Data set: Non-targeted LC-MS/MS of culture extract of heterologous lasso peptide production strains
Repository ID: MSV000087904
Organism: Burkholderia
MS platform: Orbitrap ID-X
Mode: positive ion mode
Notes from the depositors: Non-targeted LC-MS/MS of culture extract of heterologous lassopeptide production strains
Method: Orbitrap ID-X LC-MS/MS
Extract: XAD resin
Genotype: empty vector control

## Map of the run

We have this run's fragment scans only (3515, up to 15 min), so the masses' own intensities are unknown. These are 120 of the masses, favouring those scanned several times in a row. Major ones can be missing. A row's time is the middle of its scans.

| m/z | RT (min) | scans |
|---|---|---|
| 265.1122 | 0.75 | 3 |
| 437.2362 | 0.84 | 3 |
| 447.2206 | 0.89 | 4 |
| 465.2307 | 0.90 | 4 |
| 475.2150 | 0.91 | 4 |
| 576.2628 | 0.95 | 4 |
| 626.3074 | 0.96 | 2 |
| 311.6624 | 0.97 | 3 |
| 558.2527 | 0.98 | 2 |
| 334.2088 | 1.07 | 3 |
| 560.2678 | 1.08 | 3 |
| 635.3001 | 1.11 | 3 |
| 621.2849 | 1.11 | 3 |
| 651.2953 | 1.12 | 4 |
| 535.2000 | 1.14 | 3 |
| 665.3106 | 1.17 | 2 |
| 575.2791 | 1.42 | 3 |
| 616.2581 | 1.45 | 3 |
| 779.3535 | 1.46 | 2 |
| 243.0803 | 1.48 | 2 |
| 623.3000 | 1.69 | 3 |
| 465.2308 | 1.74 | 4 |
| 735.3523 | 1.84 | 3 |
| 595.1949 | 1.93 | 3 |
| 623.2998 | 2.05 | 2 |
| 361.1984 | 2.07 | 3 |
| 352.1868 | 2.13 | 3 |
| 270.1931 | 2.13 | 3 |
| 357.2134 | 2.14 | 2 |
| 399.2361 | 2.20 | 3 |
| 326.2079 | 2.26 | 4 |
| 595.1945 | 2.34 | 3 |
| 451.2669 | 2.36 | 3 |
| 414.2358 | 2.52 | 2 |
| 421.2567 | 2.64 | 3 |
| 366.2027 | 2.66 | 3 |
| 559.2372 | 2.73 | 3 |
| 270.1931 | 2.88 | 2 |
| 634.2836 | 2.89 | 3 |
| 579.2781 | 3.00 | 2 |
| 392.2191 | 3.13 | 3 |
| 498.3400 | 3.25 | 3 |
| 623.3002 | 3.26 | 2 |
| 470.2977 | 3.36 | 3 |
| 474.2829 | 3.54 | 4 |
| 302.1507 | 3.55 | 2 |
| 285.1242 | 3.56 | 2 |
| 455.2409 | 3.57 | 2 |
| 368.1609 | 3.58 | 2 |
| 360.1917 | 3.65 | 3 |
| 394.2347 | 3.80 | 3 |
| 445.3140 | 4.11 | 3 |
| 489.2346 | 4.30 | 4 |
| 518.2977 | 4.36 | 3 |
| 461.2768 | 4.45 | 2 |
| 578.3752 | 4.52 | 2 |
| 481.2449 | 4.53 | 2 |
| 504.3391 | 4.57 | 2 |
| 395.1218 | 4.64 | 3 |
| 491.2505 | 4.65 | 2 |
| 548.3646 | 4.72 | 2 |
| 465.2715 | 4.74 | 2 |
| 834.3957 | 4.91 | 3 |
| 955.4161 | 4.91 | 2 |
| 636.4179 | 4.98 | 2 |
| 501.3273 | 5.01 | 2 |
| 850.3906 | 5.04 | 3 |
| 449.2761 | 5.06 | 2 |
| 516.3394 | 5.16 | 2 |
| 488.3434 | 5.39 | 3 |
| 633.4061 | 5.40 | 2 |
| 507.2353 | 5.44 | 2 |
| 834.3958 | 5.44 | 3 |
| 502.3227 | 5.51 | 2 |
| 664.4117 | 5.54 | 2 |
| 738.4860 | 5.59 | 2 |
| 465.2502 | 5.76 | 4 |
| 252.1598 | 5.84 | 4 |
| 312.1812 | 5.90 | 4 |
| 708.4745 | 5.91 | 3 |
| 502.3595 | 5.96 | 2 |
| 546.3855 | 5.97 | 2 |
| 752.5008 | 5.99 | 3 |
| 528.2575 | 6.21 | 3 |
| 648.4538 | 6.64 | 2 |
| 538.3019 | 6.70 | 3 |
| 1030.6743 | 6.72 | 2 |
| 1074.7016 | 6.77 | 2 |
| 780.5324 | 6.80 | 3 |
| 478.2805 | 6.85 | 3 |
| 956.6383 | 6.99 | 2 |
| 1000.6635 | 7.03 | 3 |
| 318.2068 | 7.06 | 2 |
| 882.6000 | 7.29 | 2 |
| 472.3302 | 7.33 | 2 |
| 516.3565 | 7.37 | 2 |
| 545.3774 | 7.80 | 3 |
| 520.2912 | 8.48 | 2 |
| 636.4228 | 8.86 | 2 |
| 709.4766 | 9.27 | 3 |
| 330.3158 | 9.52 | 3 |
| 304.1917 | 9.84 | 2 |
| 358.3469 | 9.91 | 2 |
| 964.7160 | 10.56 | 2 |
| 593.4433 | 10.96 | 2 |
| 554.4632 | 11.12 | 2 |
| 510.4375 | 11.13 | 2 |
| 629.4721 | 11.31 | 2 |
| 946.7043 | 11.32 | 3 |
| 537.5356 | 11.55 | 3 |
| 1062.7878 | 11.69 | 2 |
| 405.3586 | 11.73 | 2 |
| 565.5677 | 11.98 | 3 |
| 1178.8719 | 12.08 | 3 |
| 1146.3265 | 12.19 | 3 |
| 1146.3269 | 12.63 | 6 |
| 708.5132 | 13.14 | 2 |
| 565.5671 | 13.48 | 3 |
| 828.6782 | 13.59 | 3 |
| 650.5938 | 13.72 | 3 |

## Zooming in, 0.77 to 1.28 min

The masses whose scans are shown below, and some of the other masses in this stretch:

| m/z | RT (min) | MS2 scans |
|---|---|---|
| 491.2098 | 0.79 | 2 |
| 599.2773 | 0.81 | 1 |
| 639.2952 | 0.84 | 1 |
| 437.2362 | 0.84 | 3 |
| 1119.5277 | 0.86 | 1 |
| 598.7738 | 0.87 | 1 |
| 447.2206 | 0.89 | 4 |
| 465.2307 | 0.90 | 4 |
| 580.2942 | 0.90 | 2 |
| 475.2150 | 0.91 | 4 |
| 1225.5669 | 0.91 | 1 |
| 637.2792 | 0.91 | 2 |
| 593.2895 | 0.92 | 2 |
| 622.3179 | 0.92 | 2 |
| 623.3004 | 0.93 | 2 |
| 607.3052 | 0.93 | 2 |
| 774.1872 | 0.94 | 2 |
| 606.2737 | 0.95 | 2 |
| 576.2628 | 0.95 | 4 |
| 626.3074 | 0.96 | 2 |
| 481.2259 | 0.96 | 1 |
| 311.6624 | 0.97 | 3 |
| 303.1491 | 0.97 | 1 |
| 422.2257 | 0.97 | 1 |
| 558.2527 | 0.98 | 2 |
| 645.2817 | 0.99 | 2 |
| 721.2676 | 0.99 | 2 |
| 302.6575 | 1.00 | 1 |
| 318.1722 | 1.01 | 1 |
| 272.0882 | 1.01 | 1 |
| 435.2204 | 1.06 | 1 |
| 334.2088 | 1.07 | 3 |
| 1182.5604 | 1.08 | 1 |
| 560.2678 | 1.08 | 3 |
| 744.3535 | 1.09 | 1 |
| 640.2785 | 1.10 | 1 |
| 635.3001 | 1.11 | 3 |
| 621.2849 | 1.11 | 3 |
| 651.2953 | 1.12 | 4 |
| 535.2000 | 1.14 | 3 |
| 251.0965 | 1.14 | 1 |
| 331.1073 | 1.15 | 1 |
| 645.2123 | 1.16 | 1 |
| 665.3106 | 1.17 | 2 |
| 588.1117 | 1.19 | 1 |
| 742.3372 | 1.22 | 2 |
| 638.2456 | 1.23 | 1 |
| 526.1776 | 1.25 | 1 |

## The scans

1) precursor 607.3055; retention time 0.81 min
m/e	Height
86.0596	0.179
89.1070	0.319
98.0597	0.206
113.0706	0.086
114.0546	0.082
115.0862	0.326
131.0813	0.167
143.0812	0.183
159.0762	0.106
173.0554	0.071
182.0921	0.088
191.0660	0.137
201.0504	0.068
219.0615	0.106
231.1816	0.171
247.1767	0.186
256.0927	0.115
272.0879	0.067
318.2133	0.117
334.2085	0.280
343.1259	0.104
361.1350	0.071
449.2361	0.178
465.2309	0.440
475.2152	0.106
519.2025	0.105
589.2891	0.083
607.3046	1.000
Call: Ion C23H43N8O11+, likely [M+H]+ of C23H42N8O11; structure open. Estimated probability 0.98.
Candidates for C23H42N8O11 [M+H]+, with the chance of each:
- NCCCCNC(=O)C(CCCN(O)C=O)NC(=O)C(CO)NC(=O)C(NC(=O)C(CCCN)NC=O)C(O)C(=O)O (in silico) (0.13)
- not listed (0.87)
Peaks:
- m/z 607.3046 precursor
- m/z 475.2152 C18H31N6O9+
- m/z 465.2309 C17H33N6O9+
- m/z 449.2361 C17H33N6O8+
- m/z 361.1350 C13H21N4O8+
- m/z 343.1259 C13H19N4O7+
- m/z 334.2085 C13H28N5O5+
- m/z 318.2133 C13H28N5O4+
- m/z 272.0879 C10H14N3O6+
- m/z 256.0927 C10H14N3O5+
- m/z 247.1767 C10H23N4O3+
- m/z 231.1816 C10H23N4O2+
- m/z 219.0615 C7H11N2O6+
- m/z 201.0504 C7H9N2O5+
- m/z 191.0660 C6H11N2O5+
- m/z 182.0921 C8H12N3O2+
- m/z 173.0554 C6H9N2O4+
- m/z 159.0762 C6H11N2O3+
- m/z 143.0812 C6H11N2O2+
- m/z 131.0813 C5H11N2O2+
- m/z 115.0862 C5H11N2O+
- m/z 114.0546 C5H8NO2+
- m/z 113.0706 C5H9N2O+
- m/z 98.0597 C5H8NO+
- m/z 89.1070 C4H13N2+
- m/z 86.0596 C4H8NO+

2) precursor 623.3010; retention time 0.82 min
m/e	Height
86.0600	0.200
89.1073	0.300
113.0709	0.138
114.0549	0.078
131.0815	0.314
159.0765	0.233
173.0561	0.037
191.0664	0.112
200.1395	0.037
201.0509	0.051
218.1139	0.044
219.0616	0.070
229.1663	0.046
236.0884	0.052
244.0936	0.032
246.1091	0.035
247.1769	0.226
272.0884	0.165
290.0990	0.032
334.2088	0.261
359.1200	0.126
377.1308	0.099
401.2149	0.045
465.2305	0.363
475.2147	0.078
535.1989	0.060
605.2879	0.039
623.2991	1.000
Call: Ion C23H43N8O12+, likely [M+H]+ of C23H42N8O12; structure open. Estimated probability 0.99. Class: Carboxylic acids and derivatives.
Candidates for C23H42N8O12 [M+H]+, with the chance of each:
- Malleobactin X, NCCCCNC(=O)C(CCCN(O)C=O)NC(=O)C(CO)NC(=O)C(NC(=O)C(N)CCCN(O)C=O)C(O)C(=O)O (0.18)
- Malleobactin B, NCCCCNC(=O)C(CCCN(O)C=O)NC(=O)C(CO)NC(=O)C(NC(=O)C(CCCNO)NC=O)C(O)C(=O)O (0.15)
- not listed (0.67)
Peaks:
- m/z 623.2991 precursor
- m/z 605.2879 C23H41N8O11+
- m/z 535.1989 C19H31N6O12+
- m/z 475.2147 C18H31N6O9+
- m/z 465.2305 C17H33N6O9+
- m/z 401.2149 C16H29N6O6+
- m/z 377.1308 C13H21N4O9+
- m/z 334.2088 C13H28N5O5+
- m/z 247.1769 C10H23N4O3+
- m/z 229.1663 C10H21N4O2+
- m/z 219.0616 C7H11N2O6+
- m/z 218.1139 C8H16N3O4+
- m/z 201.0509 C7H9N2O5+
- m/z 200.1395 C9H18N3O2+
- m/z 191.0664 C6H11N2O5+
- m/z 173.0561 C6H9N2O4+
- m/z 159.0765 C6H11N2O3+
- m/z 131.0815 C5H11N2O2+
- m/z 114.0549 C5H8NO2+
- m/z 113.0709 C5H9N2O+
- m/z 89.1073 C4H13N2+
- m/z 86.0600 C4H8NO+

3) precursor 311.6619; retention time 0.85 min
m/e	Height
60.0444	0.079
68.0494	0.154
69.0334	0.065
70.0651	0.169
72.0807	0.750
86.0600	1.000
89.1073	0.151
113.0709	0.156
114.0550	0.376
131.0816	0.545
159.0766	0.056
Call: By mass alone: 89.1073 C4H13N2+, 86.0600 C4H8NO+, 72.0807 C4H10N+, 70.0651 C4H8N+, 69.0334 C4H5O+, 68.0494 C4H6N+, 60.0444 C2H6NO+. Possible markers: 70.0651 (proline immonium).

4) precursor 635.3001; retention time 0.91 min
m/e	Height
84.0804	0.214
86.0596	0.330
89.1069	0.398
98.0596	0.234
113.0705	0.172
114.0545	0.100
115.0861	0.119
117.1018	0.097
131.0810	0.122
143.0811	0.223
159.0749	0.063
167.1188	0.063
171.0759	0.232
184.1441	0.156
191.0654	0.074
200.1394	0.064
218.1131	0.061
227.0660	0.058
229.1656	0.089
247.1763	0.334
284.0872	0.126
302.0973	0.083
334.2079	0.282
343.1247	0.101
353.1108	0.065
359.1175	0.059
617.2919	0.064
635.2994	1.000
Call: Ion C24H43N8O12+, likely [M+H]+ of C24H42N8O12; structure open. Estimated probability 0.91.
Candidates for C24H42N8O12 [M+H]+, with the chance of each:
- NCCCCNC(=O)C(CCCN(O)C=O)NC(=O)C(CO)NC(=O)C(NC(=O)C(CCCNC=O)NC=O)C(O)C(=O)O (in silico) (0.16)
- not listed (0.84)
Peaks:
- m/z 635.2994 precursor
- m/z 353.1108 C16H19NO8+•
- m/z 334.2079 C13H28N5O5+
- m/z 284.0872 C11H14N3O6+
- m/z 247.1763 C10H23N4O3+
- m/z 229.1656 C10H21N4O2+
- m/z 227.0660 C9H11N2O5+
- m/z 218.1131 C8H16N3O4+
- m/z 200.1394 C9H18N3O2+
- m/z 191.0654 C6H11N2O5+
- m/z 184.1441 C9H18N3O+
- m/z 171.0759 C7H11N2O3+
- m/z 167.1188 C9H15N2O+
- m/z 143.0811 C6H11N2O2+
- m/z 131.0810 C5H11N2O2+
- m/z 117.1018 C5H13N2O+
- m/z 115.0861 C5H11N2O+
- m/z 114.0545 C5H8NO2+
- m/z 113.0705 C5H9N2O+
- m/z 98.0596 C5H8NO+
- m/z 89.1069 C4H13N2+
- m/z 86.0596 C4H8NO+
- m/z 84.0804 C5H10N+

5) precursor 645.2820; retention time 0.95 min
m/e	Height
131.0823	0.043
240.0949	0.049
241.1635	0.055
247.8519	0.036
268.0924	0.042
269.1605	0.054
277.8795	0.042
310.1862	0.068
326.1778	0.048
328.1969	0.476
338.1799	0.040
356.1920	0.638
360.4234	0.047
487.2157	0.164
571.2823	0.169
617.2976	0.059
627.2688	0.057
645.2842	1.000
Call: Elutes with scan 2, and the two masses fit one molecule, C23H42N8O12, as [M+H]+ there and [M+Na]+ here. That would make the ion C23H42N8NaO12+.
Peaks:
- m/z 645.2842 precursor
- m/z 571.2823 C21H40N8NaO9+
- m/z 326.1778 C9H24N7O6+
- m/z 241.1635 C9H22N4NaO2+

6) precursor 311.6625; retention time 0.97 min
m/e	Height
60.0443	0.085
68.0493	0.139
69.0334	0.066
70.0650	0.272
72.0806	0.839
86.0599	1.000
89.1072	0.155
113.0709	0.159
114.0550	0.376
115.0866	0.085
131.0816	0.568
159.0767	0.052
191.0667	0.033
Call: By mass alone: 89.1072 C4H13N2+, 86.0599 C4H8NO+, 72.0806 C4H10N+, 70.0650 C4H8N+, 69.0334 C4H5O+, 68.0493 C4H6N+, 60.0443 C2H6NO+. Possible markers: 70.0650 (proline immonium).

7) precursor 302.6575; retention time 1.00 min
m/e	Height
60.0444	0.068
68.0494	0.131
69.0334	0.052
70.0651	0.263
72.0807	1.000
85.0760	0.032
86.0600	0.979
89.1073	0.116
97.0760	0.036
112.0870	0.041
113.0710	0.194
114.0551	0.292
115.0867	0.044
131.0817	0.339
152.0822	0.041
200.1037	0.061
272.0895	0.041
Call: By mass alone: 89.1073 C4H13N2+, 86.0600 C4H8NO+, 72.0807 C4H10N+, 70.0651 C4H8N+, 69.0334 C4H5O+, 68.0494 C4H6N+, 60.0444 C2H6NO+. Possible markers: 70.0651 (proline immonium).

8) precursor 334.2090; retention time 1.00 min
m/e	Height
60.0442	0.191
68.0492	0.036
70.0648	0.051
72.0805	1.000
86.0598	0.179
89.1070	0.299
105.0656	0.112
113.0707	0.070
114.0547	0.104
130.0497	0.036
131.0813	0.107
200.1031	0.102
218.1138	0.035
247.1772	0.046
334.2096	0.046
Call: By mass alone: 131.0813 C5H11N2O2+, 114.0547 C5H8NO2+, 113.0707 C5H9N2O+, 105.0656 C3H9N2O2+, 89.1070 C4H13N2+, 86.0598 C4H8NO+, 72.0805 C4H10N+, 70.0648 C4H8N+, 60.0442 C2H6NO+.

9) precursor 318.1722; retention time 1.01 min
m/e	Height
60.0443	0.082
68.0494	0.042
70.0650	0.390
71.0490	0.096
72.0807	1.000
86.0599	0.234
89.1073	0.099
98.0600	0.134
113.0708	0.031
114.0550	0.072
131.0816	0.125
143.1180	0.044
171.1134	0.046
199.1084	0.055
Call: By mass alone: 114.0550 C5H8NO2+, 98.0600 C5H8NO+, 89.1073 C4H13N2+, 86.0599 C4H8NO+, 72.0807 C4H10N+, 71.0490 C4H7O+, 70.0650 C4H8N+, 60.0443 C2H6NO+. Possible markers: 70.0650 (proline immonium).

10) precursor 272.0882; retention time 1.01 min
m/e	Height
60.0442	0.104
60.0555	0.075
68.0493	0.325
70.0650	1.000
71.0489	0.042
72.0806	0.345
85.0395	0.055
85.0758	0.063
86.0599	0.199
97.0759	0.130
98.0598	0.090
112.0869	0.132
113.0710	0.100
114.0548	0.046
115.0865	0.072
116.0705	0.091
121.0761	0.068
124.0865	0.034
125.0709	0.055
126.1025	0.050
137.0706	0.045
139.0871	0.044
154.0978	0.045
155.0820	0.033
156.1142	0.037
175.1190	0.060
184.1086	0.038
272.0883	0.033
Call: Formula only (level 4): ion C10H14N3O6+; adduct uncertain.
Peaks:
- m/z 272.0883 precursor
- m/z 154.0978 C7H12N3O+
- m/z 139.0871 C7H11N2O+
- m/z 137.0706 C7H9N2O+
- m/z 126.1025 C6H12N3+
- m/z 125.0709 C6H9N2O+
- m/z 121.0761 C7H9N2+
- m/z 116.0705 C5H10NO2+
- m/z 115.0865 C5H11N2O+
- m/z 114.0548 C5H8NO2+
- m/z 113.0710 C5H9N2O+
- m/z 112.0869 C5H10N3+
- m/z 98.0598 C5H8NO+
- m/z 97.0759 C5H9N2+
- m/z 86.0599 C4H8NO+
- m/z 85.0758 C4H9N2+
- m/z 85.0395 C3H5N2O+
- m/z 72.0806 C4H10N+
- m/z 71.0489 C4H7O+
- m/z 70.0650 C4H8N+
- m/z 68.0493 C4H6N+
- m/z 60.0442 C2H6NO+

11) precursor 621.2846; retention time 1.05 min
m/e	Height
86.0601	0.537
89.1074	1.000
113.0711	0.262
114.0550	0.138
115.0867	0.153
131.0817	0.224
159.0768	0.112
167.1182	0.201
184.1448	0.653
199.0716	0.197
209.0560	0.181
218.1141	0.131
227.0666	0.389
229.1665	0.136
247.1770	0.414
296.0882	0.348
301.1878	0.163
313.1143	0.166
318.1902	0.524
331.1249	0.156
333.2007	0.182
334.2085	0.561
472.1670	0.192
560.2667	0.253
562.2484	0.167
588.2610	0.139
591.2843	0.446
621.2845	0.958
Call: Ion C23H41N8O12+, likely [M+H]+ of C23H40N8O12; structure open. Estimated probability 0.94.
Peaks:
- m/z 621.2845 precursor
- m/z 560.2667 C22H38N7O10+
- m/z 472.1670 C18H26N5O10+
- m/z 334.2085 C13H28N5O5+
- m/z 331.1249 C12H19N4O7+
- m/z 313.1143 C12H17N4O6+
- m/z 247.1770 C10H23N4O3+
- m/z 229.1665 C10H21N4O2+
- m/z 227.0666 C9H11N2O5+
- m/z 209.0560 C9H9N2O4+
- m/z 199.0716 C8H11N2O4+
- m/z 184.1448 C9H18N3O+
- m/z 167.1182 C9H15N2O+
- m/z 159.0768 C6H11N2O3+
- m/z 131.0817 C5H11N2O2+
- m/z 115.0867 C5H11N2O+
- m/z 114.0550 C5H8NO2+
- m/z 113.0711 C5H9N2O+
- m/z 89.1074 C4H13N2+
- m/z 86.0601 C4H8NO+

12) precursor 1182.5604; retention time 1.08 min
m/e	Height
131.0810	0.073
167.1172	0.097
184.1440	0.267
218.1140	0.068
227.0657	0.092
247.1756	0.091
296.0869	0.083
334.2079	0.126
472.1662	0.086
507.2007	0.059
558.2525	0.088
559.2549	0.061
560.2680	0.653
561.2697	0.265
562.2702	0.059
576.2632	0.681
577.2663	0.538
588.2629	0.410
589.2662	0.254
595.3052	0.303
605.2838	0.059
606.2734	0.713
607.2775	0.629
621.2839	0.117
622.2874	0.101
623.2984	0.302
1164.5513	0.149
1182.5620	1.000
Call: Mass differences fit H2O to 1164.5513.

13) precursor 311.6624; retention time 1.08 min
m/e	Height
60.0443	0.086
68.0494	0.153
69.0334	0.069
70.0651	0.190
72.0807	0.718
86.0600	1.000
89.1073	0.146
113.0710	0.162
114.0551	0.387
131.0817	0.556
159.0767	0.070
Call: By mass alone: 89.1073 C4H13N2+, 86.0600 C4H8NO+, 72.0807 C4H10N+, 70.0651 C4H8N+, 69.0334 C4H5O+, 68.0494 C4H6N+, 60.0443 C2H6NO+. Possible markers: 70.0651 (proline immonium).

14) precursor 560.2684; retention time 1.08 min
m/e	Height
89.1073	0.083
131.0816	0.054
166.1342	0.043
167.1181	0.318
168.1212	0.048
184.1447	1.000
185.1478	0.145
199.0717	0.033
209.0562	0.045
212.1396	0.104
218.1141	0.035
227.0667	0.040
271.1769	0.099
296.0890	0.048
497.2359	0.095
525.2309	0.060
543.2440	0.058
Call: Ion formula probably C22H38N7O10+. This scan alone may not settle the call. Estimated probability 0.77.
Peaks:
- m/z 525.2309 C22H33N6O9+
- m/z 497.2359 C21H33N6O8+
- m/z 271.1769 C12H23N4O3+
- m/z 227.0667 C9H11N2O5+
- m/z 212.1396 C10H18N3O2+
- m/z 184.1447 C9H18N3O+
- m/z 167.1181 C9H15N2O+
- m/z 166.1342 C9H16N3+
- m/z 131.0816 C5H11N2O2+
- m/z 89.1073 C4H13N2+

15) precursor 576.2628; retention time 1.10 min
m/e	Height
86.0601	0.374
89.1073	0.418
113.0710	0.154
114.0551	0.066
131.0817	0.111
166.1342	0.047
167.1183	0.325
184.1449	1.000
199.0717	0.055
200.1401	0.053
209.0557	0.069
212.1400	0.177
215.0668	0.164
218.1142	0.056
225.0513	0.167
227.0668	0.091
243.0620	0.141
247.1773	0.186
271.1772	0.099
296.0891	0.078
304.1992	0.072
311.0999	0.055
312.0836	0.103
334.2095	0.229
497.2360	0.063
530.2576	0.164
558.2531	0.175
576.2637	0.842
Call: Ion C22H38N7O11+, likely [M+H]+ of C22H37N7O11; structure open. This scan alone may not settle the call. Estimated probability 0.78.
Peaks:
- m/z 576.2637 precursor
- m/z 558.2531 C22H36N7O10+
- m/z 530.2576 C21H36N7O9+
- m/z 497.2360 C21H33N6O8+
- m/z 334.2095 C13H28N5O5+
- m/z 296.0891 C13H10N7O2+
- m/z 271.1772 C12H23N4O3+
- m/z 247.1773 C10H23N4O3+
- m/z 212.1400 C10H18N3O2+
- m/z 209.0557 C9H9N2O4+
- m/z 200.1401 C9H18N3O2+
- m/z 199.0717 C8H11N2O4+
- m/z 184.1449 C9H18N3O+
- m/z 167.1183 C9H15N2O+
- m/z 166.1342 C9H16N3+
- m/z 131.0817 C5H11N2O2+
- m/z 114.0551 C5H8NO2+
- m/z 113.0710 C5H9N2O+
- m/z 89.1073 C4H13N2+
- m/z 86.0601 C4H8NO+

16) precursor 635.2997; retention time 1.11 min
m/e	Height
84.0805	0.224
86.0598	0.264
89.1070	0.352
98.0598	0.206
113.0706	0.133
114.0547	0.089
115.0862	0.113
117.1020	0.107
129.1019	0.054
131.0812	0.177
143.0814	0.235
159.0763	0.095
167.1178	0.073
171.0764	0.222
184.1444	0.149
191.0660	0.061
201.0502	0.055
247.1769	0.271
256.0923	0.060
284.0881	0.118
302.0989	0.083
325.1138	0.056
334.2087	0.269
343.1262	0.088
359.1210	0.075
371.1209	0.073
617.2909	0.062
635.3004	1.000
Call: Ion C24H43N8O12+, likely [M+H]+ of C24H42N8O12; structure open. Estimated probability 0.92.
Candidates for C24H42N8O12 [M+H]+, with the chance of each:
- NCCCCNC(=O)C(CCCN(O)C=O)NC(=O)C(CO)NC(=O)C(NC(=O)C(CCCNC=O)NC=O)C(O)C(=O)O (in silico) (0.16)
- not listed (0.84)
Peaks:
- m/z 635.3004 precursor
- m/z 617.2909 C24H41N8O11+
- m/z 371.1209 C14H19N4O8+
- m/z 334.2087 C13H28N5O5+
- m/z 284.0881 C11H14N3O6+
- m/z 256.0923 C10H14N3O5+
- m/z 247.1769 C10H23N4O3+
- m/z 201.0502 C7H9N2O5+
- m/z 191.0660 C6H11N2O5+
- m/z 184.1444 C9H18N3O+
- m/z 171.0764 C7H11N2O3+
- m/z 167.1178 C9H15N2O+
- m/z 159.0763 C6H11N2O3+
- m/z 143.0814 C6H11N2O2+
- m/z 131.0812 C5H11N2O2+
- m/z 129.1019 C6H13N2O+
- m/z 117.1020 C5H13N2O+
- m/z 115.0862 C5H11N2O+
- m/z 114.0547 C5H8NO2+
- m/z 113.0706 C5H9N2O+
- m/z 98.0598 C5H8NO+
- m/z 89.1070 C4H13N2+
- m/z 86.0598 C4H8NO+
- m/z 84.0805 C5H10N+

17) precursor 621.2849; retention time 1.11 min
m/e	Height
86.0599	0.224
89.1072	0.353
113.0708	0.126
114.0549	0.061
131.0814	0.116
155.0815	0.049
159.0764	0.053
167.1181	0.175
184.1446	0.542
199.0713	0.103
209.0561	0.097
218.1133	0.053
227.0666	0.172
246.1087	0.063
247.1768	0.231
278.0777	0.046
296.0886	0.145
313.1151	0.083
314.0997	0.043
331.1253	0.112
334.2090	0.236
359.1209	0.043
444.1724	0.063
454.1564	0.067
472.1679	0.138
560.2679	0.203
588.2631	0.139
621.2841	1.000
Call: Ion C23H41N8O12+, likely [M+H]+ of C23H40N8O12; structure open. Estimated probability 0.96.
Peaks:
- m/z 621.2841 precursor
- m/z 560.2679 C22H38N7O10+
- m/z 472.1679 C18H26N5O10+
- m/z 444.1724 C17H26N5O9+
- m/z 359.1209 C13H19N4O8+
- m/z 334.2090 C13H28N5O5+
- m/z 314.0997 C13H12N7O3+
- m/z 247.1768 C10H23N4O3+
- m/z 246.1087 C9H16N3O5+
- m/z 227.0666 C9H11N2O5+
- m/z 218.1133 C8H16N3O4+
- m/z 209.0561 C9H9N2O4+
- m/z 199.0713 C8H11N2O4+
- m/z 184.1446 C9H18N3O+
- m/z 167.1181 C9H15N2O+
- m/z 159.0764 C6H11N2O3+
- m/z 155.0815 C7H11N2O2+
- m/z 131.0814 C5H11N2O2+
- m/z 114.0549 C5H8NO2+
- m/z 113.0708 C5H9N2O+
- m/z 89.1072 C4H13N2+
- m/z 86.0599 C4H8NO+

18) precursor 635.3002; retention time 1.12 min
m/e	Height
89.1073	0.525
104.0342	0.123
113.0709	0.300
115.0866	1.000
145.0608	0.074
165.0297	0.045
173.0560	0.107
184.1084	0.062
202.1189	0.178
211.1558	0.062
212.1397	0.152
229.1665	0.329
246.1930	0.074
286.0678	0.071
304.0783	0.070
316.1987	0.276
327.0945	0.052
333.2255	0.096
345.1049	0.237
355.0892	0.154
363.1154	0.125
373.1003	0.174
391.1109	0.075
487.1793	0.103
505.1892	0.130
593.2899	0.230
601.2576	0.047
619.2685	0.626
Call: Ion C24H43N8O12+, likely [M+H]+ of C24H42N8O12; structure open. This scan alone may not settle the call. Estimated probability 0.85.
Candidates for C24H42N8O12 [M+H]+, with the chance of each:
- NCCCCNC(=O)C(CCCN(O)C=O)NC(=O)C(CO)NC(=O)C(NC(=O)C(CCCNC=O)NC=O)C(O)C(=O)O (in silico) (0.13)
- not listed (0.87)
Peaks:
- m/z 619.2685 C23H39N8O12+
- m/z 601.2576 C23H37N8O11+
- m/z 593.2899 C22H41N8O11+
- m/z 505.1892 C18H29N6O11+
- m/z 487.1793 C18H27N6O10+
- m/z 373.1003 C13H17N4O9+
- m/z 363.1154 C12H19N4O9+
- m/z 355.0892 C13H15N4O8+
- m/z 333.2255 C13H29N6O4+
- m/z 316.1987 C13H26N5O4+
- m/z 246.1930 C10H24N5O2+
- m/z 229.1665 C10H21N4O2+
- m/z 212.1397 C10H18N3O2+
- m/z 211.1558 C10H19N4O+
- m/z 202.1189 C8H16N3O3+
- m/z 184.1084 C8H14N3O2+
- m/z 173.0560 C6H9N2O4+
- m/z 165.0297 C7H5N2O3+
- m/z 145.0608 C5H9N2O3+
- m/z 115.0866 C5H11N2O+
- m/z 113.0709 C5H9N2O+
- m/z 104.0342 C3H6NO3+
- m/z 89.1073 C4H13N2+

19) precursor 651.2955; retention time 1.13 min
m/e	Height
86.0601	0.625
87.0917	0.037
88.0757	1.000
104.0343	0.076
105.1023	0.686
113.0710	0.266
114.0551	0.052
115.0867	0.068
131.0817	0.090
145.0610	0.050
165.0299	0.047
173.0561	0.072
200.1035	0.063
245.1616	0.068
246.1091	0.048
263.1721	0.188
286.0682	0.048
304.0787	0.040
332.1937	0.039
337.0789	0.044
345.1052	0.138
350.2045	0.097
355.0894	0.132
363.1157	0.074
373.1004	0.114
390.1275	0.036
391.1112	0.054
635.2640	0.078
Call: Ion C24H43N8O13+, likely [M+H]+ of C24H42N8O13; structure open. This scan alone may not settle the call. Estimated probability 0.92.
Peaks:
- m/z 635.2640 C23H39N8O13+
- m/z 363.1157 C12H19N4O9+
- m/z 350.2045 C13H28N5O6+
- m/z 245.1616 C10H21N4O3+
- m/z 200.1035 C8H14N3O3+
- m/z 173.0561 C6H9N2O4+
- m/z 165.0299 C7H5N2O3+
- m/z 145.0610 C5H9N2O3+
- m/z 131.0817 C5H11N2O2+
- m/z 115.0867 C5H11N2O+
- m/z 114.0551 C5H8NO2+
- m/z 113.0710 C5H9N2O+
- m/z 105.1023 C4H13N2O+
- m/z 104.0343 C3H6NO3+
- m/z 88.0757 C4H10NO+
- m/z 86.0601 C4H8NO+

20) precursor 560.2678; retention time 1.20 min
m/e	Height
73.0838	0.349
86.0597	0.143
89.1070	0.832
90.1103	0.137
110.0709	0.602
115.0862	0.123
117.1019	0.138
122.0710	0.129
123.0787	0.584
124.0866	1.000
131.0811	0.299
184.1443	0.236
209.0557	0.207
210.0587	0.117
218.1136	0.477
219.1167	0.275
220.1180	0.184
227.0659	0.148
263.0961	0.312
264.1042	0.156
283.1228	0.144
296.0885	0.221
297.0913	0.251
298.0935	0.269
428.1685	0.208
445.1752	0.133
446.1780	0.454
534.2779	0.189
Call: Ion formula probably C22H38N7O10+. This scan alone may not settle the call. Estimated probability 0.72.
Peaks:
- m/z 428.1685 C19H22N7O5+
- m/z 298.0935 C14H12N5O3+
- m/z 227.0659 C9H11N2O5+
- m/z 220.1180 C9H18NO5+
- m/z 219.1167 C17H15+
- m/z 218.1136 C8H16N3O4+
- m/z 209.0557 C9H9N2O4+
- m/z 184.1443 C9H18N3O+
- m/z 131.0811 C5H11N2O2+
- m/z 124.0866 C6H10N3+
- m/z 123.0787 C6H9N3+•
- m/z 122.0710 C6H8N3+
- m/z 117.1019 C5H13N2O+
- m/z 115.0862 C5H11N2O+
- m/z 110.0709 C5H8N3+
- m/z 89.1070 C4H13N2+
- m/z 86.0597 C4H8NO+

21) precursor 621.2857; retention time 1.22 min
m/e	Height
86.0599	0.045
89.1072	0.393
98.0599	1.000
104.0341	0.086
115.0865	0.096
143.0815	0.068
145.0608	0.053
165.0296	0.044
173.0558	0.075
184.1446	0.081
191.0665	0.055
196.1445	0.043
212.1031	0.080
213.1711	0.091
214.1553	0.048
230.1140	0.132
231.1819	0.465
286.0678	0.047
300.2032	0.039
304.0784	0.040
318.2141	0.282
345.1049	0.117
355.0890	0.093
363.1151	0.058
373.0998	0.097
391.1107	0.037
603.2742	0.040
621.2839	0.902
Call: Ion C23H41N8O12+, likely [M+H]+ of C23H40N8O12; structure open. This scan alone may not settle the call. Estimated probability 0.87.
Peaks:
- m/z 621.2839 precursor
- m/z 603.2742 C23H39N8O11+
- m/z 373.0998 C13H17N4O9+
- m/z 363.1151 C12H19N4O9+
- m/z 355.0890 C13H15N4O8+
- m/z 345.1049 C12H17N4O8+
- m/z 318.2141 C13H28N5O4+
- m/z 231.1819 C10H23N4O2+
- m/z 214.1553 C10H20N3O2+
- m/z 213.1711 C10H21N4O+
- m/z 212.1031 C9H14N3O3+
- m/z 196.1445 C10H18N3O+
- m/z 191.0665 C6H11N2O5+
- m/z 184.1446 C9H18N3O+
- m/z 173.0558 C6H9N2O4+
- m/z 165.0296 C7H5N2O3+
- m/z 145.0608 C5H9N2O3+
- m/z 143.0815 C6H11N2O2+
- m/z 115.0865 C5H11N2O+
- m/z 104.0341 C3H6NO3+
- m/z 98.0599 C5H8NO+
- m/z 89.1072 C4H13N2+
- m/z 86.0599 C4H8NO+

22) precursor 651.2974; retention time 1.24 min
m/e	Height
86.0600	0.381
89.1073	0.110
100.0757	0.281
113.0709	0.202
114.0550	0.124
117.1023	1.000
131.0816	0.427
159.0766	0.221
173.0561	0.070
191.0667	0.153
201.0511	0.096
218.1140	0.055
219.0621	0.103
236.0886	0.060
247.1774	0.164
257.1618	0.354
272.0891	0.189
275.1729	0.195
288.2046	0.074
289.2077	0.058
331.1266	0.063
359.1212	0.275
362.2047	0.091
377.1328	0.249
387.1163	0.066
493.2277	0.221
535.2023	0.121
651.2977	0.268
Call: Tentatively Malleobactin E, NCCCCNC(=O)C(CCCN(O)C=O)NC(=O)C(CO)NC(=O)C(NC(=O)C(CCCN(O)C=O)NC=O)C(O)C(=O)O or a related isomer (C24H42N8O13, [M+H]+). Estimated probability 0.51.
Peaks:
- m/z 651.2977 precursor
- m/z 377.1328 C15H23NO10+•
- m/z 331.1266 C13H15N8O3+
- m/z 275.1729 C12H19N8+
- m/z 272.0891 C11H10N7O2+
- m/z 257.1618 C11H21N4O3+
- m/z 247.1774 C10H23N4O3+
- m/z 218.1140 C8H16N3O4+
- m/z 191.0667 C6H11N2O5+
- m/z 173.0561 C6H9N2O4+
- m/z 159.0766 C6H11N2O3+
- m/z 131.0816 C5H11N2O2+
- m/z 117.1023 C5H13N2O+
- m/z 114.0550 C5H8NO2+
- m/z 113.0709 C5H9N2O+
- m/z 100.0757 C5H10NO+
- m/z 89.1073 C4H13N2+
- m/z 86.0600 C4H8NO+

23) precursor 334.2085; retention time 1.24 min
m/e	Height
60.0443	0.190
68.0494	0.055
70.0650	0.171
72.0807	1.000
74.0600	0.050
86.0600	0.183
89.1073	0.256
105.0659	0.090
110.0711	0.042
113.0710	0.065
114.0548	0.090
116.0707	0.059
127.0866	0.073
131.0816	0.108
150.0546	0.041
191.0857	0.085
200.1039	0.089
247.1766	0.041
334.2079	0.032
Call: By mass alone: 131.0816 C5H11N2O2+, 127.0866 C6H11N2O+, 116.0707 C5H10NO2+, 114.0548 C5H8NO2+, 113.0710 C5H9N2O+, 105.0659 C3H9N2O2+, 89.1073 C4H13N2+, 86.0600 C4H8NO+, 72.0807 C4H10N+, 70.0650 C4H8N+, 68.0494 C4H6N+, 60.0443 C2H6NO+. Possible markers: 70.0650 (proline immonium).

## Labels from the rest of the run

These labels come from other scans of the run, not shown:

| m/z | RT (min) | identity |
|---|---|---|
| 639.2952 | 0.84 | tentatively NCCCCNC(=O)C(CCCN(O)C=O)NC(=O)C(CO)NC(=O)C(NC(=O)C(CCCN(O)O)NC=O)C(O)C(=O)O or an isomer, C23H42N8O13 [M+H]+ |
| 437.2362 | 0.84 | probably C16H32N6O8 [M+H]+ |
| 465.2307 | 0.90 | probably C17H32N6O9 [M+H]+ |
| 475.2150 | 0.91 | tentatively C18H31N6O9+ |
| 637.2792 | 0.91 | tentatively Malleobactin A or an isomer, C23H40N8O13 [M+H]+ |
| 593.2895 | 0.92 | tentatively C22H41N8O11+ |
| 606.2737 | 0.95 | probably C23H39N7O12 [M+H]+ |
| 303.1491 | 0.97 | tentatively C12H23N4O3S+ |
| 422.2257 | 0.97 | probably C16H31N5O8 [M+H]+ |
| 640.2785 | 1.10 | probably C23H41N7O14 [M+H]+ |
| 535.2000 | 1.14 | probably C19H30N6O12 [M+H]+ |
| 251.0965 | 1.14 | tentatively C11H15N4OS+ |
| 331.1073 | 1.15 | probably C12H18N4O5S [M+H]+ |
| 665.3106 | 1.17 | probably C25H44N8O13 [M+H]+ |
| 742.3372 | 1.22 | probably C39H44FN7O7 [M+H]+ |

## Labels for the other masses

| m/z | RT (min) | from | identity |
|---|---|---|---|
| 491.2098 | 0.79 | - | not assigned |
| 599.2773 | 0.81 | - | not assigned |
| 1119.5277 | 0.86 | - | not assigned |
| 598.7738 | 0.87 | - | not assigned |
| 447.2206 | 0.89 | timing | probably [M+H-H2O]+ of the molecule that gives 465.2307 (C17H32N6O9) |
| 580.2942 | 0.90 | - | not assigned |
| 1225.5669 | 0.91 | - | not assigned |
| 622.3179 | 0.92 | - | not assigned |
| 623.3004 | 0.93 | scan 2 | probably C23H42N8O12 [M+H]+ |
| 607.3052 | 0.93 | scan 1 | probably C23H42N8O11 [M+H]+ |
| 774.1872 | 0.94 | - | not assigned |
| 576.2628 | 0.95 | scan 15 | probably C22H37N7O11 [M+H]+ |
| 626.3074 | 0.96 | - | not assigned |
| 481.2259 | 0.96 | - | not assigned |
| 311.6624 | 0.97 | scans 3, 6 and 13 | not assigned |
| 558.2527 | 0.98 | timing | probably [M+H-H2O]+ of the molecule that gives 576.2628 (C22H37N7O11) |
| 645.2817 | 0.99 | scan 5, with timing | probably [M+Na]+ of the molecule that gives 623.3004 (C23H42N8O12) |
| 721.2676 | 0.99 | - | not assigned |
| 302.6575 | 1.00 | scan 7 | not assigned |
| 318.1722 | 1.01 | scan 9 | not assigned |
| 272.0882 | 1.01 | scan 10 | C10H14N3O6+ |
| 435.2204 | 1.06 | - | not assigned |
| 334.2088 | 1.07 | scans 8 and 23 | not assigned |
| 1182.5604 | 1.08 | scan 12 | not assigned |
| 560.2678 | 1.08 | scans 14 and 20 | tentatively C22H38N7O10+ |
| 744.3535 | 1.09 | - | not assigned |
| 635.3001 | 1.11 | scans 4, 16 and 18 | probably C24H42N8O12 [M+H]+ |
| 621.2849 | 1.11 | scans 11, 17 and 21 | probably C23H40N8O12 [M+H]+ |
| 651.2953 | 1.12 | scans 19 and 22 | tentatively Malleobactin E or an isomer, C24H42N8O13 [M+H]+ |
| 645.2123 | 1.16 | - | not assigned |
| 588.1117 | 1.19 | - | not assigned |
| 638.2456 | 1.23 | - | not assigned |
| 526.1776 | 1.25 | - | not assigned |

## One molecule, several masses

- At 0.90 min, 2 masses probably come from one molecule, C17H32N6O9: 465.2307 [M+H]+ and 447.2206 [M+H-H2O]+.
- At 0.93 min, 2 masses probably come from one molecule, C23H42N8O12: 623.3004 [M+H]+ and 645.2817 [M+Na]+.
- At 0.95 min, 2 masses probably come from one molecule, C22H37N7O11: 576.2628 [M+H]+ and 558.2527 [M+H-H2O]+.